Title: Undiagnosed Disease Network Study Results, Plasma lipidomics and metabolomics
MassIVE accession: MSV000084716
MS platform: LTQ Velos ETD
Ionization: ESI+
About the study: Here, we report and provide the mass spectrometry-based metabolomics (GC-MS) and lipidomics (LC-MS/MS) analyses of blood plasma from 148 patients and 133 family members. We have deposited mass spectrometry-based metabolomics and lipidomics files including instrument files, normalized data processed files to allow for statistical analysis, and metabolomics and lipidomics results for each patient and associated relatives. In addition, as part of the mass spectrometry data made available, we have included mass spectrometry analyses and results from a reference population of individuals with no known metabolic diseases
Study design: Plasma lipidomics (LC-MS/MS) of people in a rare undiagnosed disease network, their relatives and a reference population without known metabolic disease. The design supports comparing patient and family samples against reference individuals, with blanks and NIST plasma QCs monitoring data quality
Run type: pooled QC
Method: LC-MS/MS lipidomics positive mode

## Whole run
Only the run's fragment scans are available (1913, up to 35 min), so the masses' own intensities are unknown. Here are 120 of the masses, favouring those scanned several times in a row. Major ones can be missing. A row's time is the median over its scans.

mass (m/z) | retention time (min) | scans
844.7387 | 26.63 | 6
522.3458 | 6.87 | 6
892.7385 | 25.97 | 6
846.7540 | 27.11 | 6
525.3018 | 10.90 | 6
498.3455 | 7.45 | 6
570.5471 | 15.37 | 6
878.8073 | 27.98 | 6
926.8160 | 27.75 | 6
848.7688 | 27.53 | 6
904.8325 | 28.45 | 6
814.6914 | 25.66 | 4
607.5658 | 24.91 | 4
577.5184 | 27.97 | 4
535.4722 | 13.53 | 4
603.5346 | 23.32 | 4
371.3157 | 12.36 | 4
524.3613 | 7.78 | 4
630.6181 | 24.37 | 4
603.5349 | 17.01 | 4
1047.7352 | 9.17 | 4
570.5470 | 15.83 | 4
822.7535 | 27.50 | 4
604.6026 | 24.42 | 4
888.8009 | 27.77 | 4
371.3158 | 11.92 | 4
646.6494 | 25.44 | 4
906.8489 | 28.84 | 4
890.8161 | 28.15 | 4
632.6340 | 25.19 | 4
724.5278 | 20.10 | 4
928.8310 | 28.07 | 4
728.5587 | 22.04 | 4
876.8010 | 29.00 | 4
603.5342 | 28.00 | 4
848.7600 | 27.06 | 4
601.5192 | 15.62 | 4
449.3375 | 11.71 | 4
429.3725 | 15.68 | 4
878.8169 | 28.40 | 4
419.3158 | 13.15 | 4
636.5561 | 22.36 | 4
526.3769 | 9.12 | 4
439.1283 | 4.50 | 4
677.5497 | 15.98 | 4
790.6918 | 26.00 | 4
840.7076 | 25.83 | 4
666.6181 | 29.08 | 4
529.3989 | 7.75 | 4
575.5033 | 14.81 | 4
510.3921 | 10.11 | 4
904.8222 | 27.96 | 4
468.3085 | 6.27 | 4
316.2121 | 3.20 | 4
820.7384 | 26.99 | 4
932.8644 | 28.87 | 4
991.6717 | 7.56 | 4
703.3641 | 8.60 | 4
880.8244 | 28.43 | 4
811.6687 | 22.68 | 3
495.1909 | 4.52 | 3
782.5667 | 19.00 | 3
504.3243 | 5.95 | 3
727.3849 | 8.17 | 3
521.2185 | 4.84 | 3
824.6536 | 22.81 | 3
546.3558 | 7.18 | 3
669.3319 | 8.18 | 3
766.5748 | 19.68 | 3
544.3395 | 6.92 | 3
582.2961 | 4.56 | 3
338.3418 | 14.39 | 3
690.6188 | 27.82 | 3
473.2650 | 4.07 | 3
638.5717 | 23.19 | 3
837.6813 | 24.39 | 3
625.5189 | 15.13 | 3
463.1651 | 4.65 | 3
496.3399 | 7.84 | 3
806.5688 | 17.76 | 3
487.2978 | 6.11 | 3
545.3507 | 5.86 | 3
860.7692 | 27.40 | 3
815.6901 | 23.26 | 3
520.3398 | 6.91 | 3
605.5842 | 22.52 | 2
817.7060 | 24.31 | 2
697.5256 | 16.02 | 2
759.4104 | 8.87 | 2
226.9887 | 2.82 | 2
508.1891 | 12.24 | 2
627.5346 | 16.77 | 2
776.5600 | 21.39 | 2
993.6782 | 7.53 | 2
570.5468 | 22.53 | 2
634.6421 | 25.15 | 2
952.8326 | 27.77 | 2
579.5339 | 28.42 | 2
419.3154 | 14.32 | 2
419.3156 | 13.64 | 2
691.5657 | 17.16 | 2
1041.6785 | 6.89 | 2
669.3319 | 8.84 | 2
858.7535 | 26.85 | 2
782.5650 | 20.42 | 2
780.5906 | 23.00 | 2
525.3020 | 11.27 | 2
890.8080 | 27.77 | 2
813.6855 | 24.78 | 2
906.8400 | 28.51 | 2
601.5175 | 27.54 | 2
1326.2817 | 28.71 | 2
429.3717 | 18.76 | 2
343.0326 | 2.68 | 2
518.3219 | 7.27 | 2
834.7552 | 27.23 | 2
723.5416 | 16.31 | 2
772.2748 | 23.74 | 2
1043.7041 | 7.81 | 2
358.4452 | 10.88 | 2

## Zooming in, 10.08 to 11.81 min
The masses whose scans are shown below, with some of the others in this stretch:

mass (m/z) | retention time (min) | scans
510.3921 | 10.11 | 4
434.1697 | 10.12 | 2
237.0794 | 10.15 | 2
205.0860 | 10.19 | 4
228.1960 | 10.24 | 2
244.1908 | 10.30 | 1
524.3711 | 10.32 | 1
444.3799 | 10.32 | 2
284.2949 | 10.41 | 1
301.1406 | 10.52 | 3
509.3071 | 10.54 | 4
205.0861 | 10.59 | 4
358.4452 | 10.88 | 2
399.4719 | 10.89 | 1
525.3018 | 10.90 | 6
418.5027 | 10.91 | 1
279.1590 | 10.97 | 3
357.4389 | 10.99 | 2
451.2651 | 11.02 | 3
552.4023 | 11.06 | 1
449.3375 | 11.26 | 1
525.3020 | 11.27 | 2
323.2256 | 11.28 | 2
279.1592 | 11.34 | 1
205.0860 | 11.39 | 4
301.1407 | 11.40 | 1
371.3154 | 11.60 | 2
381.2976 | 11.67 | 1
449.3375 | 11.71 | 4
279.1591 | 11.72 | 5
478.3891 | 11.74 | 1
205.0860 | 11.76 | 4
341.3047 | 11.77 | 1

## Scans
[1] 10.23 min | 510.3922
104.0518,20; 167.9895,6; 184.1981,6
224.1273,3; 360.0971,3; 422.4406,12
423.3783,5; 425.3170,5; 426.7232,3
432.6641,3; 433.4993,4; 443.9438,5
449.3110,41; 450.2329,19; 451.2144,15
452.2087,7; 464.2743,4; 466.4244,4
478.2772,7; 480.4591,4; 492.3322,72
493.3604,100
Tentative composition C26H57NO6P+. A better scan would help confirm this. Some main peaks are unassigned, so the spectrum may be mixed.

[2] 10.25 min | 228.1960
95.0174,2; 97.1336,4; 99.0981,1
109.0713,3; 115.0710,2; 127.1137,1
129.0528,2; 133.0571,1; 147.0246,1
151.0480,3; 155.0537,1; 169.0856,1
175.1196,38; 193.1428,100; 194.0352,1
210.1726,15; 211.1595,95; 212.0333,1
Tentative composition C13H26NO2+. A better scan would help confirm this. Some main peaks are unassigned, so the spectrum may be mixed.

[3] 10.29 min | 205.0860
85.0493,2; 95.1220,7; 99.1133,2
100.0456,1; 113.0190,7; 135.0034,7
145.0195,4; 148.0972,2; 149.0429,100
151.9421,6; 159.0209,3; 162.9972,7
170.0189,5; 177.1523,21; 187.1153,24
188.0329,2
Tentative composition C12H13O3+. A better scan would help confirm this. Some main peaks are unassigned, so the spectrum may be mixed.

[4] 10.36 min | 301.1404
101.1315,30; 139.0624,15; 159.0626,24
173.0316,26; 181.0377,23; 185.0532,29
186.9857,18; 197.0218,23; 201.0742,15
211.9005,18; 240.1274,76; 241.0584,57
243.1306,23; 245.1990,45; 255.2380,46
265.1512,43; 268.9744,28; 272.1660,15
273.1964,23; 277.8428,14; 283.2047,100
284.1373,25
Composition C16H22NaO4+; not identified further. This ion alone may not settle the call. Some main peaks are unassigned, so the spectrum may be mixed.

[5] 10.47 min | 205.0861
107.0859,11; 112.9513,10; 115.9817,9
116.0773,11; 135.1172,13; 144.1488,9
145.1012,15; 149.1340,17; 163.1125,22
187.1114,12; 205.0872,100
Tentative composition C12H13O3+. A better scan would help confirm this.

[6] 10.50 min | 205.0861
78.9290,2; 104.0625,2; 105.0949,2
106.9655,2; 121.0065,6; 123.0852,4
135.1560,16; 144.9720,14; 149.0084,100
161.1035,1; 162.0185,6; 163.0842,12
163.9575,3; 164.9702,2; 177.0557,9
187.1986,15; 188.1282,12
Tentative composition C12H13O3+. A better scan would help confirm this. Some main peaks are unassigned, so the spectrum may be mixed.

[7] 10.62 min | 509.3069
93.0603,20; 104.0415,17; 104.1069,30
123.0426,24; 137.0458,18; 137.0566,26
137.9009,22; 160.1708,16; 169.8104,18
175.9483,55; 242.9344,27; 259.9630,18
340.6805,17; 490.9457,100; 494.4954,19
Small ions: 137.0458 C5H5N4O+, 104.1069 C5H14NO+. Possible markers: 104.1069 (choline). Formula: undetermined. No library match.

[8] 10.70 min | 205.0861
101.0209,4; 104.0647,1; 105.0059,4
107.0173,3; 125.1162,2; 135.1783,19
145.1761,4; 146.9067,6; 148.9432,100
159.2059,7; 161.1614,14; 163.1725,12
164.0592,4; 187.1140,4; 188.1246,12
Tentative composition C12H13O3+. A better scan would help confirm this. Some main peaks are unassigned, so the spectrum may be mixed.

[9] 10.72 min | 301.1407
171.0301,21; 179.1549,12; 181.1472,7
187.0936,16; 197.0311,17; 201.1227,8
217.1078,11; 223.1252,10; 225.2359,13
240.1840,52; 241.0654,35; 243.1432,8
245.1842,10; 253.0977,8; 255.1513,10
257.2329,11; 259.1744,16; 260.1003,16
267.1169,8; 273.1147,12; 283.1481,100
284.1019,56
Tentative composition C16H22NaO4+. A better scan would help confirm this. Some main peaks are unassigned, so the spectrum may be mixed.

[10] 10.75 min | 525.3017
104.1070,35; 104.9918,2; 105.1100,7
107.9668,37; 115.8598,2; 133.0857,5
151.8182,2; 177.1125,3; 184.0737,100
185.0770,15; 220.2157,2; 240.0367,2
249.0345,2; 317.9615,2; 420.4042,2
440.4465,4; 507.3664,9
Small ions: 133.0857 C6H13O3+, 104.1070 C5H14NO+. Possible markers: 104.1070 (choline). Formula: undetermined. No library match.

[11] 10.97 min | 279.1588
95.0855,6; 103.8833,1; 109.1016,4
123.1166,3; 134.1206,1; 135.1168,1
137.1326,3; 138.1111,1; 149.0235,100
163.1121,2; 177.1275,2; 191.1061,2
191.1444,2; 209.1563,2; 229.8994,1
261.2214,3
Tentatively Dibutyl phthalate, CCCCOC(=O)c1ccccc1C(=O)OCCCC or a related isomer (C16H22O4, [M+H]+). (p = 0.51). Likely class: Benzene and substituted derivatives.
Assigned peaks:
m/z 95.0855 C7H11+
m/z 109.1016 C8H13+
m/z 149.0235 C8H5O3+

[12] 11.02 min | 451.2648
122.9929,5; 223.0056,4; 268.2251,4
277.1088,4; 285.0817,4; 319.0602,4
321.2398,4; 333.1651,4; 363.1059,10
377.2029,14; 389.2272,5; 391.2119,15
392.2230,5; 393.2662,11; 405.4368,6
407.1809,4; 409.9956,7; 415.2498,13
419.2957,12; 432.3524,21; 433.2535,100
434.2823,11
Mass differences fit H2O to 433.2535. Formula candidates: C20H39N2O9+ 0.47. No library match.

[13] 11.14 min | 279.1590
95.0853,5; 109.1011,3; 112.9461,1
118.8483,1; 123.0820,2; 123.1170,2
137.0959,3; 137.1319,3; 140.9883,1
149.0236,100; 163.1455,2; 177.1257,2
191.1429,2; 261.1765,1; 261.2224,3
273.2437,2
Tentatively Dibutyl phthalate, CCCCOC(=O)c1ccccc1C(=O)OCCCC or a related isomer (C16H22O4, [M+H]+). (p = 0.51). Likely class: Benzene and substituted derivatives.
Assigned peaks:
m/z 95.0853 C7H11+
m/z 149.0236 C8H5O3+

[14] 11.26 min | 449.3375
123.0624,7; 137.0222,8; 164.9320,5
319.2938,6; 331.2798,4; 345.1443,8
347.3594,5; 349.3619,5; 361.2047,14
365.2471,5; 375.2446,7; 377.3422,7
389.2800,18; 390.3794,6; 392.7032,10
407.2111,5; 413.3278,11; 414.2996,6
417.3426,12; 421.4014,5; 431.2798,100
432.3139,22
Composition C26H45N2O4+; not identified further. A better scan would help confirm this. Some main peaks are unassigned, so the spectrum may be mixed.

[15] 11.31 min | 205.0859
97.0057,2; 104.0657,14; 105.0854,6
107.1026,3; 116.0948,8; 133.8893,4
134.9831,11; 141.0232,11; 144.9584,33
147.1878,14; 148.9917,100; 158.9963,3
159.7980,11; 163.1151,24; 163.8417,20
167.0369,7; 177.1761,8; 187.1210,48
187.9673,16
Tentative composition C12H13O3+. A better scan would help confirm this. Some main peaks are unassigned, so the spectrum may be mixed.

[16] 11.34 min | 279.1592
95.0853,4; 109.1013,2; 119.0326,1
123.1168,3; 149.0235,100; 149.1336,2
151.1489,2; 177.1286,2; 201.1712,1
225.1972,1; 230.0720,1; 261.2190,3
Tentatively Dibutyl phthalate, CCCCOC(=O)c1ccccc1C(=O)OCCCC or a related isomer (C16H22O4, [M+H]+). (p = 0.52). Likely class: Benzene and substituted derivatives.
Assigned peaks:
m/z 149.0235 C8H5O3+

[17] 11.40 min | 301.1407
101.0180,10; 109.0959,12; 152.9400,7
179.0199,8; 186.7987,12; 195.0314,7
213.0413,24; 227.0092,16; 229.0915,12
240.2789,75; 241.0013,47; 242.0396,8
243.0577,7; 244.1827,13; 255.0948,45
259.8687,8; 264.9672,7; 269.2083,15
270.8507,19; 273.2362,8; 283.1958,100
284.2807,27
Composition C16H22NaO4+; not identified further. This ion alone may not settle the call. Some main peaks are unassigned, so the spectrum may be mixed.

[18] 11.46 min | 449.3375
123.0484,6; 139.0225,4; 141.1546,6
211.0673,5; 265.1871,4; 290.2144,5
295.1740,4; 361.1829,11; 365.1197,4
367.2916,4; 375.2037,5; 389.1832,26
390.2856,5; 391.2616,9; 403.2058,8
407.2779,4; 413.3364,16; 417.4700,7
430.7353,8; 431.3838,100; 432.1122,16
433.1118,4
Tentative composition C26H45N2O4+. A better scan would help confirm this. Some main peaks are unassigned, so the spectrum may be mixed.

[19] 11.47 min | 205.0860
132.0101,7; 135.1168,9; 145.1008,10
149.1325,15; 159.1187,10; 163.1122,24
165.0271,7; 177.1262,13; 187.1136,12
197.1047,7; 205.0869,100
Tentative composition C12H13O3+. A better scan would help confirm this.

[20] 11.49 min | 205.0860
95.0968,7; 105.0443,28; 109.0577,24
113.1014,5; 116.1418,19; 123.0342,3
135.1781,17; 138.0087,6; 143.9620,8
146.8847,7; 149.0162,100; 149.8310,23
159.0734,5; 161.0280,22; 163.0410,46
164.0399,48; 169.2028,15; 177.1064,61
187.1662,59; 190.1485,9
Tentative composition C12H13O3+. A better scan would help confirm this. Some main peaks are unassigned, so the spectrum may be mixed.

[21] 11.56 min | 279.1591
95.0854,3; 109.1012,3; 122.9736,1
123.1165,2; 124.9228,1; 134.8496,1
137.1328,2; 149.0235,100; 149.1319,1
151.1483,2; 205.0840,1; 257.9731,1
Tentatively Dibutyl phthalate, CCCCOC(=O)c1ccccc1C(=O)OCCCC or a related isomer (C16H22O4, [M+H]+). (p = 0.52). Likely class: Benzene and substituted derivatives.
Assigned peaks:
m/z 149.0235 C8H5O3+

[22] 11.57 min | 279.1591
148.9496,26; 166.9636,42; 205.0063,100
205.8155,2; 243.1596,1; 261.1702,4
Tentative composition C16H23O4+. Some main peaks are unassigned, so the spectrum may be mixed.

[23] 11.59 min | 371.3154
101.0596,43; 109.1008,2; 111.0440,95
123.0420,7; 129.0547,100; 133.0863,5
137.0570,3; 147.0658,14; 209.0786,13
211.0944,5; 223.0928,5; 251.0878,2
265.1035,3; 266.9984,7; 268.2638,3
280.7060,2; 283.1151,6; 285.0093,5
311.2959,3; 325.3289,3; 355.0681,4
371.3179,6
[M+H]+ of C22H42O4; best candidate, uncertain: Di(2-ethylhexyl) adipate, CCCCC(CC)COC(=O)CCCCC(=O)OCC(CC)CCCC. (p = 0.66). Likely class: Fatty Acyls.
Assigned peaks:
m/z 101.0596 C5H9O2+
m/z 111.0440 C6H7O2+
m/z 129.0547 C6H9O3+
m/z 147.0658 C6H11O4+
m/z 371.3179 C22H43O4+ (precursor)
Ranked candidates for C22H42O4 [M+H]+:
Di(2-ethylhexyl) adipate, CCCCC(CC)COC(=O)CCCCC(=O)OCC(CC)CCCC, p=0.66
Dioctyl adipate, CCCCCCCCOC(=O)CCCCC(=O)OCCCCCCCC, p=0.11
not listed, p=0.23

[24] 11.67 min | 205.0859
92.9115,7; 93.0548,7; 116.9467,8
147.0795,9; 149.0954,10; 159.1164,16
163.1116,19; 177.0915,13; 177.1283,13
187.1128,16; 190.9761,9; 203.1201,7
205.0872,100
Tentative composition C12H13O3+.

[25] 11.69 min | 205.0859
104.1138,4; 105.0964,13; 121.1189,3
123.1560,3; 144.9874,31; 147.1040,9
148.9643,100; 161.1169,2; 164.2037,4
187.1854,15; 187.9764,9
Composition C12H13O3+; not identified further. A better scan would help confirm this. Some main peaks are unassigned, so the spectrum may be mixed.

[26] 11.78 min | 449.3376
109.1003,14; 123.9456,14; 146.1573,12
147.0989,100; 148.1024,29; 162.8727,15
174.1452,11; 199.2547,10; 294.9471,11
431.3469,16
Tentative composition C26H45N2O4+. A better scan would help confirm this.

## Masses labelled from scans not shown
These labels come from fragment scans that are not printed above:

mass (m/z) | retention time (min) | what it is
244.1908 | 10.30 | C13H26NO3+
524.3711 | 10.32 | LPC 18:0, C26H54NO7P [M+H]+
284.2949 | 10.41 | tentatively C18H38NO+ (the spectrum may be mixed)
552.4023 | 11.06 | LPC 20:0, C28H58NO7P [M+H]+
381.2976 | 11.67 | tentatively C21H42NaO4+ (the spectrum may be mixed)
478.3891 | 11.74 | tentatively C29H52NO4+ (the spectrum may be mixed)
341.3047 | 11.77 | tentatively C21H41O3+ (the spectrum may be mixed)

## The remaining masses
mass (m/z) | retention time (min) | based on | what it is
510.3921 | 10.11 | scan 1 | tentatively C26H57NO6P+ (the spectrum may be mixed)
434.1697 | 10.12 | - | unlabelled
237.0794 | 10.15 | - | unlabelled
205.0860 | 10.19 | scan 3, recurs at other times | tentatively C12H13O3+ (the spectrum may be mixed) (perhaps background, or a peak's tail)
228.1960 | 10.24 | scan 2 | tentatively C13H26NO2+ (the spectrum may be mixed)
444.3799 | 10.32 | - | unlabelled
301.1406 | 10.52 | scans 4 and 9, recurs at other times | probably C16H22NaO4+ (the spectrum may be mixed) (perhaps background, or a peak's tail)
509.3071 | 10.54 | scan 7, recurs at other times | unlabelled (perhaps background, or a peak's tail)
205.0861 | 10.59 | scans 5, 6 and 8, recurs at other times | tentatively C12H13O3+ (perhaps background, or a peak's tail)
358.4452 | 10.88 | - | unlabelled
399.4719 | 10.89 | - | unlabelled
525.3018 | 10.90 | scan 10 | unlabelled
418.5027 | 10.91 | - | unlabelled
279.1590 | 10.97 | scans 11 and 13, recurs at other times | tentatively Dibutyl phthalate or an isomer, C16H22O4 [M+H]+, usually a lab contaminant (perhaps background, or a peak's tail)
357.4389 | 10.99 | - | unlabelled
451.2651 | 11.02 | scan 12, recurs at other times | unlabelled (perhaps background, or a peak's tail)
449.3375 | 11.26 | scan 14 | probably C26H45N2O4+ (the spectrum may be mixed)
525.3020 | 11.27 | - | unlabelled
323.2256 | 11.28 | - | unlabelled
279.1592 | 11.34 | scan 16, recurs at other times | tentatively Dibutyl phthalate or an isomer, C16H22O4 [M+H]+, usually a lab contaminant (perhaps background, or a peak's tail)
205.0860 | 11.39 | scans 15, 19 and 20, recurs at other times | tentatively C12H13O3+ (the spectrum may be mixed) (perhaps background, or a peak's tail)
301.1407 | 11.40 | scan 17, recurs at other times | probably C16H22NaO4+ (the spectrum may be mixed) (perhaps background, or a peak's tail)
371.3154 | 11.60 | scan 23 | tentatively Di(2-ethylhexyl) adipate, C22H42O4 [M+H]+, usually a lab contaminant
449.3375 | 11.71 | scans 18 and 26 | tentatively C26H45N2O4+ (the spectrum may be mixed)
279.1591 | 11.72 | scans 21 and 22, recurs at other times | tentatively Dibutyl phthalate or an isomer, C16H22O4 [M+H]+, usually a lab contaminant (perhaps background, or a peak's tail)
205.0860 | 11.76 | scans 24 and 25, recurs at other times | tentatively C12H13O3+ (perhaps background, or a peak's tail)